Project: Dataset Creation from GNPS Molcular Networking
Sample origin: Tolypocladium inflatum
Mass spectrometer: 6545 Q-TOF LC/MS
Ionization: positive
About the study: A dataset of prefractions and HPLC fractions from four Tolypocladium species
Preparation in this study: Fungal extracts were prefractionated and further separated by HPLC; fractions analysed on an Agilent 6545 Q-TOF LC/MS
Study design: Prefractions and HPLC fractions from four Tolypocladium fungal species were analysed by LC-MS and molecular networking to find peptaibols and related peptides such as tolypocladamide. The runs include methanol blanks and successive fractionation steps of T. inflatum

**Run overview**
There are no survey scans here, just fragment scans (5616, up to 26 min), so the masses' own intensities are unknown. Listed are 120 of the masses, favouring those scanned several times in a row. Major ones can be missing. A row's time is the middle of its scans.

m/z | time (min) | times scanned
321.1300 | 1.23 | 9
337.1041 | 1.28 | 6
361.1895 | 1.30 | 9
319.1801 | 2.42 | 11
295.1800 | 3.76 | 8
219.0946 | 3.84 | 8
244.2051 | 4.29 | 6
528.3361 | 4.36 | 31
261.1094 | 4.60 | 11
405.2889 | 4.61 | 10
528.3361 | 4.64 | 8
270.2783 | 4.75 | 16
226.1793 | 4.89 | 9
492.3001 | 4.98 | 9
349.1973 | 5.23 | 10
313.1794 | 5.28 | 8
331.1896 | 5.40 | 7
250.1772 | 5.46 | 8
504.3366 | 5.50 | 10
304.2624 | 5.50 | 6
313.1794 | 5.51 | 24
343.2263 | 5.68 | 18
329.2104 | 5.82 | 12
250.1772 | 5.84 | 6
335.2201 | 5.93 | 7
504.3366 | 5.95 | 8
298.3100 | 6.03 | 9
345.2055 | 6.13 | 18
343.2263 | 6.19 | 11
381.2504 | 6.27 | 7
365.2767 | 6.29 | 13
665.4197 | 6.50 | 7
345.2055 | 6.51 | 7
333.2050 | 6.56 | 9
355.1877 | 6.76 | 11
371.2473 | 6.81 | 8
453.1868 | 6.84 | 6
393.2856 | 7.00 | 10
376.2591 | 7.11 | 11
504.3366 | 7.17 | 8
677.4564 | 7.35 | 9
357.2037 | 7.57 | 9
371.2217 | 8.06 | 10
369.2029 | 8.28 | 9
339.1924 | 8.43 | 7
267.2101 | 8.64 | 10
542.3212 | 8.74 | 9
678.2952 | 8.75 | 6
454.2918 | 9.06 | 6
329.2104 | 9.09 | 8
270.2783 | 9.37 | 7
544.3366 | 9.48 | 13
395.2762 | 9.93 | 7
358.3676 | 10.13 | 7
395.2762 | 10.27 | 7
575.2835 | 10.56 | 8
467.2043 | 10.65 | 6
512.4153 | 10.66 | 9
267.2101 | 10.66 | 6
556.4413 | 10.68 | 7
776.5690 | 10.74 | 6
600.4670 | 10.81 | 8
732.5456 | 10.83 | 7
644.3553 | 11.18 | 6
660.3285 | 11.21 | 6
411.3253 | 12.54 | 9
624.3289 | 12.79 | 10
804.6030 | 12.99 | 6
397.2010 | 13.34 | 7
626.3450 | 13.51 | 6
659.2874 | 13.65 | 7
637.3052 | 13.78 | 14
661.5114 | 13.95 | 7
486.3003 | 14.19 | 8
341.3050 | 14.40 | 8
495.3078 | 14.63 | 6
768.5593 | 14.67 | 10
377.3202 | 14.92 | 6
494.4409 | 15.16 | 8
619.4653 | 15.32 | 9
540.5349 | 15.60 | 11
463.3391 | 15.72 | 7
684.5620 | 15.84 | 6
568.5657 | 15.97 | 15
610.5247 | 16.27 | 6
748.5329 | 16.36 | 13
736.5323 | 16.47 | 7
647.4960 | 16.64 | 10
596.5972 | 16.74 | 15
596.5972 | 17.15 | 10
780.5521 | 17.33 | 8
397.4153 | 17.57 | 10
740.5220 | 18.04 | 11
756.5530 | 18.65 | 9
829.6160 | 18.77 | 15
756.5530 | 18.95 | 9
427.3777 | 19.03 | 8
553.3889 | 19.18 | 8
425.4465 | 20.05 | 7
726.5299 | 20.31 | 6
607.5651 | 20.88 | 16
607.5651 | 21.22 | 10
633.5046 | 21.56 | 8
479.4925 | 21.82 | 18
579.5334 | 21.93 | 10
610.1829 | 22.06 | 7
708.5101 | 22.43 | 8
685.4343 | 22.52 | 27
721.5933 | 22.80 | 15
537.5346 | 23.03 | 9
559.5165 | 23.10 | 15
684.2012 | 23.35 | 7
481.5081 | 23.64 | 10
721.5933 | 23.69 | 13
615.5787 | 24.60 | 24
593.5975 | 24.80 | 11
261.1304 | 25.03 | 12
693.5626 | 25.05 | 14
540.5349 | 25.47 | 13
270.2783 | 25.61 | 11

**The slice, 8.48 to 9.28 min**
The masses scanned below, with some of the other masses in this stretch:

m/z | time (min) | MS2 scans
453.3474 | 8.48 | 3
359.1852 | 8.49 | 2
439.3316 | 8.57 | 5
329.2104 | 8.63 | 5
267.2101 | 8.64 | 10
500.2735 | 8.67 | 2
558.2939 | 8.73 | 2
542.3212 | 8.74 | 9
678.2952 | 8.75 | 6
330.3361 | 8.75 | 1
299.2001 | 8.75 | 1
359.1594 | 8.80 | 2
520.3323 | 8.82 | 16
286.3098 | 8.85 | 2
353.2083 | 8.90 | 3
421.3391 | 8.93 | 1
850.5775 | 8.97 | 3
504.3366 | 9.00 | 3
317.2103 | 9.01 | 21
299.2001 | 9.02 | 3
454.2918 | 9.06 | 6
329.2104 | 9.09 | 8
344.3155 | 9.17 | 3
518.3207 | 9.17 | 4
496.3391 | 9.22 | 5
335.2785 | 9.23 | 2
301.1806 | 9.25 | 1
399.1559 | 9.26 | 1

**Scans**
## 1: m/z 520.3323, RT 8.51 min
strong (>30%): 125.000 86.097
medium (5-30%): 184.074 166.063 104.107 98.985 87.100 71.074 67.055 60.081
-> Tentative composition C22H50NO12+. The call may need more than this one scan. Estimated probability 0.78.
Peaks:
- 67.055 C5H7+

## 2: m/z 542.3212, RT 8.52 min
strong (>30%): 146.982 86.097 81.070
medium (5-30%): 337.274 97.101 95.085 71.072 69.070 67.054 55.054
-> Likely the lipid LPC 18:2 (C26H50NO7P, [M+Na]+). Estimated probability 0.80.
Peaks:
- 55.054 C4H7+
- 67.054 C5H7+
- 69.070 C5H9+
- 81.070 C6H9+
- 86.097 C5H12N+
- 95.085 C7H11+
- 97.101 C7H13+
- 146.982 C2H5NaO4P+
- 337.274 C21H37O3+

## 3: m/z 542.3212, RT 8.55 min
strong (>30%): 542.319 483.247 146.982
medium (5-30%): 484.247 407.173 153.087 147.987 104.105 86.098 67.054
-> Tentatively the lipid LPC 18:2 (C26H50NO7P, [M+Na]+). Estimated probability 0.57.
Peaks:
- 67.054 C5H7+
- 146.982 C2H5NaO4P+
- 483.247 C23H41NaO7P+
- 542.319 precursor

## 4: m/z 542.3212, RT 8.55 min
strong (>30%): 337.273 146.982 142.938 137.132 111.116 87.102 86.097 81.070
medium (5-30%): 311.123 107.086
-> Tentatively the lipid LPC 18:2 (C26H50NO7P, [M+Na]+). This scan alone may not settle the call. Estimated probability 0.53.
Peaks:
- 81.070 C6H9+
- 86.097 C5H12N+
- 107.086 C8H11+
- 137.132 C10H17+
- 146.982 C2H5NaO4P+
- 311.123 C10H25NaO7P+
- 337.273 C21H37O3+

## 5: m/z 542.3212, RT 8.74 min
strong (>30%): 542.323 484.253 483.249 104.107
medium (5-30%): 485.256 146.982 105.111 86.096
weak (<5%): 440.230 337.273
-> C26H50NNaO7P+; most likely C26H50NO7P as [M+Na]+. No structure assigned. Estimated probability 0.97.
Peaks:
- 86.096 C5H12N+
- 104.107 C5H14NO+
- 146.982 C2H5NaO4P+
- 542.323 precursor

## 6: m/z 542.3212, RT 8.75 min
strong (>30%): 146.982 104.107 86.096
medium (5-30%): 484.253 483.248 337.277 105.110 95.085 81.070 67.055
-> C26H50NNaO7P+; most likely C26H50NO7P as [M+Na]+. No structure assigned. Estimated probability 0.93. Class: Glycerophospholipids.
Peaks:
- 67.055 C5H7+
- 81.070 C6H9+
- 86.096 C5H12N+
- 95.085 C7H11+
- 104.107 C5H14NO+
- 146.982 C2H5NaO4P+
- 483.248 C23H41NaO7P+

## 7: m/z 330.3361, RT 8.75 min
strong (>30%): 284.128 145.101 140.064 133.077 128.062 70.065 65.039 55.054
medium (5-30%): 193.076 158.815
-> Tentative composition C20H44NO2+.

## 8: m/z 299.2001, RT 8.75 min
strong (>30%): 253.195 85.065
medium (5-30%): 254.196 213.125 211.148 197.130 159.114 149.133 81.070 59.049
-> The ion is C20H27O2+. Estimated probability 0.96.
Peaks:
- 59.049 C3H7O+
- 81.070 C6H9+
- 85.065 C5H9O+
- 149.133 C11H17+
- 211.148 C16H19+
- 253.195 C19H25+

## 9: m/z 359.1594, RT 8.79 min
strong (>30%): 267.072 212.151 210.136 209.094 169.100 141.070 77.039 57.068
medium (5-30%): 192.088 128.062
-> Fragments with one fitting formula: 141.070 C11H9+.

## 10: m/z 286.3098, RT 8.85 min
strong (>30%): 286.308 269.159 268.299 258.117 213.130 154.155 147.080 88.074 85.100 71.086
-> Losses from the precursor: H2O to 268.299.

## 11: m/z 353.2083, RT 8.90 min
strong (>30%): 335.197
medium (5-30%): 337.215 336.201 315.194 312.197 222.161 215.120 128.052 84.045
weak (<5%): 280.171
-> Losses from the precursor: H2O to 335.197. Fragments with one fitting formula: 84.045 C4H6NO+.

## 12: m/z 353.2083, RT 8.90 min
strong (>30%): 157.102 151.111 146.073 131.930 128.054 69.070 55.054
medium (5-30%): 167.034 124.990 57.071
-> Fragments with one fitting formula: 151.111 C10H15O+, 55.054 C4H7+.

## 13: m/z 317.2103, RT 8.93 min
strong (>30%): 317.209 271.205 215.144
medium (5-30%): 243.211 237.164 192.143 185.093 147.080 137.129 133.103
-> C20H29O3+; most likely C20H28O3 as [M+H]+. No structure assigned.

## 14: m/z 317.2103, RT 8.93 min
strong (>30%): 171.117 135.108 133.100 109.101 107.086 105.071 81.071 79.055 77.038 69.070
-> C20H29O3+; most likely C20H28O3 as [M+H]+. No structure assigned. Estimated probability 0.77.
Peaks:
- 69.070 C5H9+
- 77.038 C6H5+
- 79.055 C6H7+
- 107.086 C8H11+
- 109.101 C8H13+
- 133.100 C10H13+
- 171.117 C13H15+

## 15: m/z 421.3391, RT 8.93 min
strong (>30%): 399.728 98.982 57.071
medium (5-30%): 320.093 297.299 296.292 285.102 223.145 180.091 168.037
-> Tentative composition C23H46N2NaO3+. This scan alone may not settle the call.

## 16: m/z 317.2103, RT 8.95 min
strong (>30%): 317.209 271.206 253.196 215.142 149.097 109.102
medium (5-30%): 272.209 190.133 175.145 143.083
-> C20H29O3+; most likely C20H28O3 as [M+H]+. No structure assigned.

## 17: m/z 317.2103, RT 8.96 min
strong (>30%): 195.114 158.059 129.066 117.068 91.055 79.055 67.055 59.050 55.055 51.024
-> The ion is C20H29O3+.

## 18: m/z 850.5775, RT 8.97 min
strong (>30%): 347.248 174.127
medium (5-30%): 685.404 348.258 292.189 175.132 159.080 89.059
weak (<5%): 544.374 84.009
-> Fragments with one fitting formula: 174.127 C12H16N+, 159.080 C11H11O+, 89.059 C4H9O2+.

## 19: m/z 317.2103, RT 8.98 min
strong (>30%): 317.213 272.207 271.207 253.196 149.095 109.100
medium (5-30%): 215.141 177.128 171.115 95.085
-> Fragments with one fitting formula: 95.085 C7H11+.

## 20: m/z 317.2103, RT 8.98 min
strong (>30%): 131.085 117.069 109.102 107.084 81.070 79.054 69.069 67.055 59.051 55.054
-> Fragments with one fitting formula: 131.085 C10H11+, 81.070 C6H9+, 69.069 C5H9+, 67.055 C5H7+, 55.054 C4H7+.

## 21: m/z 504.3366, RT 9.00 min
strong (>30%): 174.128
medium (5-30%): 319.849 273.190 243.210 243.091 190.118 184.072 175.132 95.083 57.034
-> Fragments with one fitting formula: 174.128 C12H16N+, 57.034 C3H5O+.

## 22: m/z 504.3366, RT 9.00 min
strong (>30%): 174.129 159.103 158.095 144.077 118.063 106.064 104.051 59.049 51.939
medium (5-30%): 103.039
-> Fragments with one fitting formula: 59.049 C3H7O+.

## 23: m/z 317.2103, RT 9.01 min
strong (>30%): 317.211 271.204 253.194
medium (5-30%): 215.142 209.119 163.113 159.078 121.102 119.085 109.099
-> C20H29O3+; most likely C20H28O3 as [M+H]+. No structure assigned.

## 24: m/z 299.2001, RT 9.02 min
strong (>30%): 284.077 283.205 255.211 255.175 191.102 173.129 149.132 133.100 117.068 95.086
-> The ion is C20H27O2+.

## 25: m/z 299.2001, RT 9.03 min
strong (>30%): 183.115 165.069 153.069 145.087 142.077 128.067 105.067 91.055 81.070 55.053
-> The ion is C20H27O2+. Some main peaks are unassigned, so the spectrum may be mixed.

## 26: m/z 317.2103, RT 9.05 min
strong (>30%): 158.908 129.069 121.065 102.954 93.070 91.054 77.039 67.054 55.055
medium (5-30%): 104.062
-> C20H29O3+; most likely C20H28O3 as [M+H]+. No structure assigned. Estimated probability 0.83.
Peaks:
- 55.055 C4H7+
- 67.054 C5H7+
- 77.039 C6H5+
- 91.054 C7H7+
- 93.070 C7H9+
- 104.062 C8H8+•
- 121.065 C8H9O+
- 129.069 C10H9+

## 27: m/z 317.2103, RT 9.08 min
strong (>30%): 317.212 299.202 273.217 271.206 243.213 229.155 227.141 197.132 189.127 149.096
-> C20H29O3+; most likely C20H28O3 as [M+H]+. No structure assigned.

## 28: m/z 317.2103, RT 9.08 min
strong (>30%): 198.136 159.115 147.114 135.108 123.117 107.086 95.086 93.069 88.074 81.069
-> C20H29O3+; most likely C20H28O3 as [M+H]+. No structure assigned.

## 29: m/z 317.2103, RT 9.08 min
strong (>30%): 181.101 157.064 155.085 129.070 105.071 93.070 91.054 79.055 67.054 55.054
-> The ion is C20H29O3+. Estimated probability 1.00.
Peaks:
- 55.054 C4H7+
- 67.054 C5H7+
- 79.055 C6H7+
- 91.054 C7H7+
- 93.070 C7H9+
- 129.070 C10H9+
- 155.085 C12H11+
- 157.064 C11H9O+

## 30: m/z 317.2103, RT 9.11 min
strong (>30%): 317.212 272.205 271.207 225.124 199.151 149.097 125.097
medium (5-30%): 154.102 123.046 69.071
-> Tentative composition C20H29O3+.

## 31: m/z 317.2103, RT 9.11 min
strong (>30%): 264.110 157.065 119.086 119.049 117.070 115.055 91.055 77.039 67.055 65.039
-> Tentative composition C20H29O3+. Estimated probability 0.85.
Peaks:
- 65.039 C5H5+
- 91.055 C7H7+
- 115.055 C9H7+
- 117.070 C9H9+
- 119.049 C8H7O+
- 119.086 C9H11+
- 157.065 C11H9O+

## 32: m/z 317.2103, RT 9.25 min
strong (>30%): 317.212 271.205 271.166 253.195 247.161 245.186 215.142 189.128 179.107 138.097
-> C20H29O3+; most likely C20H28O3 as [M+H]+. No structure assigned.

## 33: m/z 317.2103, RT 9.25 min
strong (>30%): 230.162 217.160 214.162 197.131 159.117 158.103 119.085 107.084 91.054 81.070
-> The ion is C20H29O3+.

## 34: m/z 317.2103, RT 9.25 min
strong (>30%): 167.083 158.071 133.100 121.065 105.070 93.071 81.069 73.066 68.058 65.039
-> The ion is C20H29O3+.

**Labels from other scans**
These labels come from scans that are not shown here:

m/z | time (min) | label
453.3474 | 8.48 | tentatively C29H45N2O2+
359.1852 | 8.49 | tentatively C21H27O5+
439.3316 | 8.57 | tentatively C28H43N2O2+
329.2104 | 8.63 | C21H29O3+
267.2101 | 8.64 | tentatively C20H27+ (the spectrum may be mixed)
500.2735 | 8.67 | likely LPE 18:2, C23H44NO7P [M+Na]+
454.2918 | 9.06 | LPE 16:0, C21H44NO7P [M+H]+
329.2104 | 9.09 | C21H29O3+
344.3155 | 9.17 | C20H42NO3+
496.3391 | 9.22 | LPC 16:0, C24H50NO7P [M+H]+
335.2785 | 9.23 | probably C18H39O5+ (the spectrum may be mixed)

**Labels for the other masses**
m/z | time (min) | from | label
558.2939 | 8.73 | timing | probably [M+K]+ of the molecule that gives 542.3212 (likely LPC 18:2)
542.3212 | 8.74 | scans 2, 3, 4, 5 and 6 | likely LPC 18:2, C26H50NO7P [M+Na]+
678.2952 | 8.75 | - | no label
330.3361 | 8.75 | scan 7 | tentatively C20H44NO2+
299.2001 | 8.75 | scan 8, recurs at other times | C20H27O2+ (perhaps background, or a peak's tail)
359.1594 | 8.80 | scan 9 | no label
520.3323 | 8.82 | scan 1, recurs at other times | tentatively C22H50NO12+ (perhaps background, or a peak's tail)
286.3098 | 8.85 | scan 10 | no label
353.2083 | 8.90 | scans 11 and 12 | no label
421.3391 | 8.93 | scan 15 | tentatively C23H46N2NaO3+
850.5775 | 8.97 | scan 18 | no label
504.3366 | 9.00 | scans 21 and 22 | no label
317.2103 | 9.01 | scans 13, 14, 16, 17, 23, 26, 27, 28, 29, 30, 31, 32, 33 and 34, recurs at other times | probably C20H28O3 [M+H]+ (perhaps background, or a peak's tail)
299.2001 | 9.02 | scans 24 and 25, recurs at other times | probably C20H27O2+ (perhaps background, or a peak's tail)
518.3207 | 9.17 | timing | probably [M+Na]+ of the molecule that gives 496.3391 (LPC 16:0)
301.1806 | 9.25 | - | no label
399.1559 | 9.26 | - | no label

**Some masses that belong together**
- At 8.74 min, 2 masses probably come from one molecule, likely LPC 18:2 (C26H50NO7P): 542.3212 [M+Na]+ and 558.2939 [M+K]+.
- At 9.22 min, 2 masses probably come from one molecule, LPC 16:0 (C24H50NO7P): 496.3391 [M+H]+ and 518.3207 [M+Na]+.